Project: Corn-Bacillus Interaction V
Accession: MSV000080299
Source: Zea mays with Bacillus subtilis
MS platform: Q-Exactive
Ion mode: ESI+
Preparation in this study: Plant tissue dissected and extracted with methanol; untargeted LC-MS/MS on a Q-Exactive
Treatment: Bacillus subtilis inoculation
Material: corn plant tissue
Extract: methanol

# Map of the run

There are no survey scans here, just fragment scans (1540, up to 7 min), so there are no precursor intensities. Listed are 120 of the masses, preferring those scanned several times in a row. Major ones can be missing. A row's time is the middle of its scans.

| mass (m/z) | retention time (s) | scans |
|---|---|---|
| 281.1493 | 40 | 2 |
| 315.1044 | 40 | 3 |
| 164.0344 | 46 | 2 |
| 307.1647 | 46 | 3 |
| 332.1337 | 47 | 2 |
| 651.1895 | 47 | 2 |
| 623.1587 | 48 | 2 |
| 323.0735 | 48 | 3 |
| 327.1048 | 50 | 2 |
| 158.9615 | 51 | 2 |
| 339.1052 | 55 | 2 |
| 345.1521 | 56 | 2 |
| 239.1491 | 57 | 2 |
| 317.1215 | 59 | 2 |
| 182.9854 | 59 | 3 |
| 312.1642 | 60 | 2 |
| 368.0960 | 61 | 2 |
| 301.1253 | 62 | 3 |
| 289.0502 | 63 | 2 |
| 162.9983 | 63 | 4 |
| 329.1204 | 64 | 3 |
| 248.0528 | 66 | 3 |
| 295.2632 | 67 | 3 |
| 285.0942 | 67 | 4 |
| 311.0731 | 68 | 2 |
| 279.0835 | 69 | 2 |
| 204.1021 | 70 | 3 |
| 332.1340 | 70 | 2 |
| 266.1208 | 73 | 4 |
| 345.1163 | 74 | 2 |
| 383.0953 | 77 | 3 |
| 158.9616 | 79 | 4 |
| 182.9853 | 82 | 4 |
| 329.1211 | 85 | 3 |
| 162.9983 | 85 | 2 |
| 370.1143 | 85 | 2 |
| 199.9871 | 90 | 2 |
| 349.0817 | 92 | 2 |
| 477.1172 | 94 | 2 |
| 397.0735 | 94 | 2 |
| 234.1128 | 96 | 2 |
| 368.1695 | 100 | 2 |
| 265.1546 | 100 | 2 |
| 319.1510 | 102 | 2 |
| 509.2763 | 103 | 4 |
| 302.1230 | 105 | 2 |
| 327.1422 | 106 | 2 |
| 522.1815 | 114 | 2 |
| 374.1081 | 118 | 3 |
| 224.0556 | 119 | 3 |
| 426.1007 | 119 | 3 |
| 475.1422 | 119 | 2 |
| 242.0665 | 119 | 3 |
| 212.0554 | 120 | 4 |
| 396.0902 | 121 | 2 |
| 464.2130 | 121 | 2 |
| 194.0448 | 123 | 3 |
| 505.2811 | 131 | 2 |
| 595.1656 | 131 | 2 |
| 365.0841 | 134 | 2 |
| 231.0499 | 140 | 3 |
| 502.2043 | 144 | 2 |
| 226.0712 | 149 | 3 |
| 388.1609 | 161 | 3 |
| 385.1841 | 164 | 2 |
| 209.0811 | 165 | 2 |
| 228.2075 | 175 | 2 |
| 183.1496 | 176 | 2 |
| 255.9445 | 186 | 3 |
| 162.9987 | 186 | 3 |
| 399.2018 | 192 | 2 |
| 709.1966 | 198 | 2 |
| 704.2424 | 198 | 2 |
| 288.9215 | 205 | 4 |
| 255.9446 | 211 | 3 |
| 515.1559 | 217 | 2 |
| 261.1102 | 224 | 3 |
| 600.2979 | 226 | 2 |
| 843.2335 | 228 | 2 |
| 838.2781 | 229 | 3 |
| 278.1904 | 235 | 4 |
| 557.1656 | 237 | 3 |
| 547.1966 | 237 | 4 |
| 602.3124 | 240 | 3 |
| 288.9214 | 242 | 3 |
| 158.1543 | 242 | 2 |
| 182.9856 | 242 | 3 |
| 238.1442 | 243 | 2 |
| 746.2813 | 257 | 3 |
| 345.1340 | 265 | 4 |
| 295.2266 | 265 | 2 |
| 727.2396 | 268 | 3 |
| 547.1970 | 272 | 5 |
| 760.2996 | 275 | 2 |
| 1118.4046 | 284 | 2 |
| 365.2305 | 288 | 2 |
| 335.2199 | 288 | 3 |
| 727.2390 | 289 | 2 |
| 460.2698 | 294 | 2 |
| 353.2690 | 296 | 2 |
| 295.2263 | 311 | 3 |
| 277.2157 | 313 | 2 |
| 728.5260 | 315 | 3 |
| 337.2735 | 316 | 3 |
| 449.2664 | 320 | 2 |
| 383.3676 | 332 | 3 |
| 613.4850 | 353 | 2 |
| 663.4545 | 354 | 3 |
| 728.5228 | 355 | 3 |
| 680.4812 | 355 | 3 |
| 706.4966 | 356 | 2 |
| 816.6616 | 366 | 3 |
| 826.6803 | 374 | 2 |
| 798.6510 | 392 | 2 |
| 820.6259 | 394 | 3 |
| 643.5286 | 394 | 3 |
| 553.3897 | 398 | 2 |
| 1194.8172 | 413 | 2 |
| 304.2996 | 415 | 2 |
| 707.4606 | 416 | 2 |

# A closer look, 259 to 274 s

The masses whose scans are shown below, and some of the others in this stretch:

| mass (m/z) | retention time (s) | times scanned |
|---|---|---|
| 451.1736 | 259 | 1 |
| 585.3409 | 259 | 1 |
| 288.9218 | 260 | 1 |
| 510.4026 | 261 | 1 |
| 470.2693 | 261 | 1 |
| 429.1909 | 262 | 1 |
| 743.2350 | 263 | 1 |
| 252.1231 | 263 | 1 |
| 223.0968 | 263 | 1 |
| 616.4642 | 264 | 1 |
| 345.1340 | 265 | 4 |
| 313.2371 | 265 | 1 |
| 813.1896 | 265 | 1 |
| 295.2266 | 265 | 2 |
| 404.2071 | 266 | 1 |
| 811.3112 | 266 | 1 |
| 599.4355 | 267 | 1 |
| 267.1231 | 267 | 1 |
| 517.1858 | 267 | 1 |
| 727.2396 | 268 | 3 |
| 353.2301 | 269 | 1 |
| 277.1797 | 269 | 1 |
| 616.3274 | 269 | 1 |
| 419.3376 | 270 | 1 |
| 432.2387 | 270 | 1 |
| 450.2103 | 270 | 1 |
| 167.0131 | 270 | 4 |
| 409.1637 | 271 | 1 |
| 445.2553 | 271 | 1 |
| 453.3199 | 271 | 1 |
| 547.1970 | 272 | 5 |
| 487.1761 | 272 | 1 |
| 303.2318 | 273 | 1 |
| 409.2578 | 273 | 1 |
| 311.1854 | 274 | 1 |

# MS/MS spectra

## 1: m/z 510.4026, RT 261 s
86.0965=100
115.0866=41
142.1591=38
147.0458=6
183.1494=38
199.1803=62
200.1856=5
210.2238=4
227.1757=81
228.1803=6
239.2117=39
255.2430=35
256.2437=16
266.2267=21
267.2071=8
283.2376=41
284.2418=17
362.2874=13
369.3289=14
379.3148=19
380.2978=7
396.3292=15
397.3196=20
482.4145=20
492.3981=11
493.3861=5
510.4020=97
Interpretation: Fragments with one fitting formula: 142.1591 C9H20N+, 115.0866 C5H11N2O+, 86.0965 C5H12N+. Possible markers: 86.0965 (leucine or isoleucine immonium). No confident formula. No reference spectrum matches.

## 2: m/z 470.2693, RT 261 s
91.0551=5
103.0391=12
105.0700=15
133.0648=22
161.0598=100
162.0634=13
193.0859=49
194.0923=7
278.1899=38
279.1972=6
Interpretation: Fragments with one fitting formula: 105.0700 C8H9+, 103.0391 C4H7O3+. Ranked ion formulas (unconfirmed): C23H40N3O5S+ 0.09. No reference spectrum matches.

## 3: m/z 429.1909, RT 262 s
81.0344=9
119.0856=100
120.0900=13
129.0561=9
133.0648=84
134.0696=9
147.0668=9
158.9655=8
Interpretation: Tentative composition C24H29O7+.
Fragment ions: m/z 81.0344 C5H5O+; m/z 119.0856 C9H11+; m/z 133.0648 C9H9O+

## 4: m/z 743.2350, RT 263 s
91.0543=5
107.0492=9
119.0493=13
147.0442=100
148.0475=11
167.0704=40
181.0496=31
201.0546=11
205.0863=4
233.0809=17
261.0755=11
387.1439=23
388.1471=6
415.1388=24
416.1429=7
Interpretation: Fragments with one fitting formula: 107.0492 C7H7O+, 91.0543 C7H7+. No confident formula. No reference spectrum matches.

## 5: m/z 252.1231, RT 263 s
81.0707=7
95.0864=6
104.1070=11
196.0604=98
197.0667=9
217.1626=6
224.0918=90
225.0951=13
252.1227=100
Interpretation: Likely CCOC(=O)c1cc(C(=O)OCC)c(C)nc1C (C13H17NO4, [M+H]+).
Fragment ions: m/z 81.0707 C6H9+; m/z 95.0864 C7H11+; m/z 104.1070 C5H14NO+; m/z 196.0604 C9H10NO4+ (C4H8 lost); m/z 224.0918 C11H14NO4+ (C2H4 lost); m/z 252.1227 C13H18NO4+ (precursor)
Structure candidates for C13H17NO4 [M+H]+, most likely first: 73% CCOC(=O)c1cc(C(=O)OCC)c(C)nc1C; 27% not listed

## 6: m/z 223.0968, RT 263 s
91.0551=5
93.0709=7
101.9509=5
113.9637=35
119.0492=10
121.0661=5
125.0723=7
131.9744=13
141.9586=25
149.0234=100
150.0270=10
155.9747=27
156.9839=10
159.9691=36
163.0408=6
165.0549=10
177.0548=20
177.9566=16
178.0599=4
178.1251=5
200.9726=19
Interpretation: C12H14O4, seen as [M+H]+; assigned to Diethyl phthalate, CCOC(=O)c1ccccc1C(=O)OCC. Some main peaks are unassigned, so the spectrum may be mixed.

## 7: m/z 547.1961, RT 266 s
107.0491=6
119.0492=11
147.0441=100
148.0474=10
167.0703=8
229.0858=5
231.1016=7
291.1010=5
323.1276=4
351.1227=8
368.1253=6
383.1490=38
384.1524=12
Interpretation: C31H31O9+; most likely C31H30O9 as [M+H]+. No structure assigned.
Fragment ions: m/z 107.0491 C7H7O+; m/z 119.0492 C8H7O+; m/z 147.0441 C9H7O2+; m/z 167.0703 C9H11O3+; m/z 229.0858 C14H13O3+; m/z 231.1016 C14H15O3+; m/z 291.1010 C19H15O3+; m/z 323.1276 C20H19O4+; m/z 351.1227 C21H19O5+; m/z 383.1490 C22H23O6+

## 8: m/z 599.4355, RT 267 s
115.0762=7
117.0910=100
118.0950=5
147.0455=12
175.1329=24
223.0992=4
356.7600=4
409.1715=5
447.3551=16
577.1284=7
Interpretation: [M+H]+ of C30H62O11; probably PPG (10), CC(O)COC(C)COC(C)COC(C)COC(C)COC(C)COC(C)COC(C)COC(C)COC(C)CO or a near isomer. Class: Organooxygen compounds. A better scan would help confirm this.
Fragment ions: m/z 115.0762 C6H11O2+; m/z 117.0910 C6H13O2+; m/z 175.1329 C9H19O3+
Structure candidates for C30H62O11 [M+H]+, most likely first: 46% PPG (10), CC(O)COC(C)COC(C)COC(C)COC(C)COC(C)COC(C)COC(C)COC(C)COC(C)CO; 8% CC(O)COC(C)COC(C)COC(C)COC(C)COCC(C)OCC(C)OCC(C)OCC(C)OCC(C)O; 46% not listed

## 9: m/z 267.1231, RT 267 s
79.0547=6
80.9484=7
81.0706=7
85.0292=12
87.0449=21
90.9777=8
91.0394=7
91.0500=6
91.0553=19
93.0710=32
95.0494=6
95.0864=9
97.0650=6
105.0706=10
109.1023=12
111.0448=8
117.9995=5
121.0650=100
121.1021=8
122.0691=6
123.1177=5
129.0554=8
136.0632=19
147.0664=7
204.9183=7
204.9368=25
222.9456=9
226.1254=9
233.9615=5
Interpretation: Composition C14H19O5+; not identified further. A better scan would help confirm this.
Fragment ions: m/z 79.0547 C6H7+; m/z 81.0706 C6H9+; m/z 85.0292 C4H5O2+; m/z 87.0449 C4H7O2+; m/z 91.0394 C3H7O3+; m/z 95.0494 C6H7O+; m/z 95.0864 C7H11+; m/z 97.0650 C6H9O+; m/z 105.0706 C8H9+; m/z 111.0448 C6H7O2+; m/z 121.0650 C8H9O+; m/z 121.1021 C9H13+; m/z 123.1177 C9H15+; m/z 129.0554 C6H9O3+

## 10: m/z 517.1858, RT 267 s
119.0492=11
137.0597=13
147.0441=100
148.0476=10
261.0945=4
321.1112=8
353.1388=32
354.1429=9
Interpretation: Tentative composition C30H29O8+.
Fragment ions: m/z 119.0492 C8H7O+; m/z 137.0597 C8H9O2+; m/z 147.0441 C9H7O2+; m/z 321.1112 C20H17O4+; m/z 353.1388 C21H21O5+

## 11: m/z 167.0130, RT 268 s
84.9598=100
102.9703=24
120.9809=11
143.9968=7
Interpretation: Reads as inorganic or metal-containing ion.

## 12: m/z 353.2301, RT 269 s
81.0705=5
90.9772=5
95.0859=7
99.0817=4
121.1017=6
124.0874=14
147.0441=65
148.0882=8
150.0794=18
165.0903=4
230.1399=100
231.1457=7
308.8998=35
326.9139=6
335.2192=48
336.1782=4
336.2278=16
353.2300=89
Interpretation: Tentative composition C18H34NaO5+.

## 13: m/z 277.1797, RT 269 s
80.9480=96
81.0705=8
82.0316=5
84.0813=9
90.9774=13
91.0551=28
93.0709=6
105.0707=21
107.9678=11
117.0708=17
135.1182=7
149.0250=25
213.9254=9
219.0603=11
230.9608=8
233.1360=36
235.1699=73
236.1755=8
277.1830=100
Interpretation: Neutral losses: C2H2O to 235.1699. Fragments with one fitting formula: 84.0813 C5H10N+, 81.0705 C6H9+. No confident formula. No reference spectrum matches.

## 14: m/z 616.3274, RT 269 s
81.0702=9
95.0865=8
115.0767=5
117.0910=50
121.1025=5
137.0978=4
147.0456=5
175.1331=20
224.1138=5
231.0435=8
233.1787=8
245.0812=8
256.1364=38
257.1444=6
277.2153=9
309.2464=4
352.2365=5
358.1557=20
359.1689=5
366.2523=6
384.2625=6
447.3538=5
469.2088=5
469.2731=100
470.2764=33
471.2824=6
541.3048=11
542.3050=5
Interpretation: Fragments with one fitting formula: 117.0910 C6H13O2+, 81.0702 C6H9+. No confident formula. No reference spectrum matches.

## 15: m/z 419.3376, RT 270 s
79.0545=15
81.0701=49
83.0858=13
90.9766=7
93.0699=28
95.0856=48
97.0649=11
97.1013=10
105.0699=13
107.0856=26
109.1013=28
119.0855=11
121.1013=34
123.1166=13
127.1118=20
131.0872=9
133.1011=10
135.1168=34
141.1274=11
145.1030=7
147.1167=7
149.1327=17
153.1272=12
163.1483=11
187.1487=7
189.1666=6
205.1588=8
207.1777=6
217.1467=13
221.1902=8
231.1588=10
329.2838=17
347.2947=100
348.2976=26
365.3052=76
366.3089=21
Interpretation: Neutral losses: 3 H2O to 365.3052. Fragments with one fitting formula: 163.1483 C12H19+, 149.1327 C11H17+, 147.1167 C11H15+, 141.1274 C9H17O+, 135.1168 C10H15+, 133.1011 C10H13+, 127.1118 C8H15O+, 123.1166 C9H15+, 121.1013 C9H13+, 119.0855 C9H11+, 109.1013 C8H13+, 107.0856 C8H11+, 105.0699 C8H9+, 97.1013 C7H13+, 97.0649 C6H9O+, 95.0856 C7H11+, 93.0699 C7H9+, 83.0858 C6H11+, 81.0701 C6H9+, 79.0545 C6H7+. Ranked ion formulas (unconfirmed): C23H47O6+ 0.49. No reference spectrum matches.

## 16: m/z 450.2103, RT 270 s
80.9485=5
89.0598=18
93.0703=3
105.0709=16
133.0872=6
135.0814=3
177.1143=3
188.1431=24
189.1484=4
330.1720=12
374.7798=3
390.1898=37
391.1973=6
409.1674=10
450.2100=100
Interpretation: Neutral losses: C2H4O2 to 390.1898. Fragments with one fitting formula: 93.0703 C7H9+, 89.0598 C4H9O2+. Possible markers: 89.0598 (polyethylene glycol unit). No confident formula. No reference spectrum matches.

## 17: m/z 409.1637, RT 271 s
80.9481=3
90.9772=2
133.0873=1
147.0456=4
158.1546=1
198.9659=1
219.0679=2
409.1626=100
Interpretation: Tentative composition C22H26NaO6+. A better scan would help confirm this.

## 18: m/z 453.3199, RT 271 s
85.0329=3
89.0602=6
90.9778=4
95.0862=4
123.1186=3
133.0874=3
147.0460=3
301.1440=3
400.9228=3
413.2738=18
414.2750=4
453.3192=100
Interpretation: Tentative composition C29H42NO3+. What was isolated is the M+1 isotope of that ion.

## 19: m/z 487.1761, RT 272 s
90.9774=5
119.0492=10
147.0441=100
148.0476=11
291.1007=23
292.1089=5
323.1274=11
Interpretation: C29H27O7+; most likely C29H26O7 as [M+H]+. No structure assigned.
Fragment ions: m/z 119.0492 C8H7O+; m/z 147.0441 C9H7O2+; m/z 291.1007 C19H15O3+; m/z 323.1274 C20H19O4+

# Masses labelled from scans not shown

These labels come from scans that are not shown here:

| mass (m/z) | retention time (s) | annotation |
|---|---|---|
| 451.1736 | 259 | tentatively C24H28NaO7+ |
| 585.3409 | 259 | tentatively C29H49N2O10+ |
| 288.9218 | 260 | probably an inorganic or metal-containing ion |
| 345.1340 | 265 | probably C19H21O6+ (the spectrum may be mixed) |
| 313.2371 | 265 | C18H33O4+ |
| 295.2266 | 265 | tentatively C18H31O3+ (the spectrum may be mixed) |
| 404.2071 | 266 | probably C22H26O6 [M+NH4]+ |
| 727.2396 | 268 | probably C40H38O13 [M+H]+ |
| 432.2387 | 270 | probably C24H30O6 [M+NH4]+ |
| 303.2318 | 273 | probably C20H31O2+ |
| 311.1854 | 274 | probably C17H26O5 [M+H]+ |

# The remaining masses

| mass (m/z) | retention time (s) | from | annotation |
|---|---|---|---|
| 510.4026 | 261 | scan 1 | unknown |
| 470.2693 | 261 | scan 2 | unknown |
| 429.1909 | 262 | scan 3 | tentatively C24H29O7+ |
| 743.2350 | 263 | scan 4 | unknown |
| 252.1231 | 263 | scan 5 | likely CCOC(=O)c1cc(C(=O)OCC)c(C)nc1C, C13H17NO4 [M+H]+ |
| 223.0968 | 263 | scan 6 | likely Diethyl phthalate, C12H14O4 [M+H]+ (the spectrum may be mixed), usually a lab contaminant |
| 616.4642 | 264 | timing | probably [M+NH4]+ of the molecule that gives 599.4355 (likely PPG (10) or an isomer), usually a lab contaminant |
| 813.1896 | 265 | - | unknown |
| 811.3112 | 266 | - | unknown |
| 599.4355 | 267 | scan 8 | likely PPG (10) or an isomer, C30H62O11 [M+H]+, usually a lab contaminant |
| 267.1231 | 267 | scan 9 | probably C14H19O5+ |
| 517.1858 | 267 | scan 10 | tentatively C30H29O8+ |
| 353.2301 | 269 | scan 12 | tentatively C18H34NaO5+ |
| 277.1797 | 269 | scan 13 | unknown |
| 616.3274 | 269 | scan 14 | unknown |
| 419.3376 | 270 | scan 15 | unknown |
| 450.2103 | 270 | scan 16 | unknown |
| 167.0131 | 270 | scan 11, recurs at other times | probably an inorganic or metal-containing ion (perhaps background, or a peak's tail) |
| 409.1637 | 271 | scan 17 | tentatively C22H26NaO6+ |
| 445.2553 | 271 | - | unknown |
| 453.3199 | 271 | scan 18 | perhaps an isotope peak of C29H42NO3+ |
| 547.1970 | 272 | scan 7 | probably C31H30O9 [M+H]+ |
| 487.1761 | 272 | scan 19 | probably C29H26O7 [M+H]+ |
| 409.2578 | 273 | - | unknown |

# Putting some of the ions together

- At 267 s, 2 masses probably come from one molecule, likely PPG (10) or an isomer (C30H62O11), usually a lab contaminant: 599.4355 [M+H]+ and 616.4642 [M+NH4]+.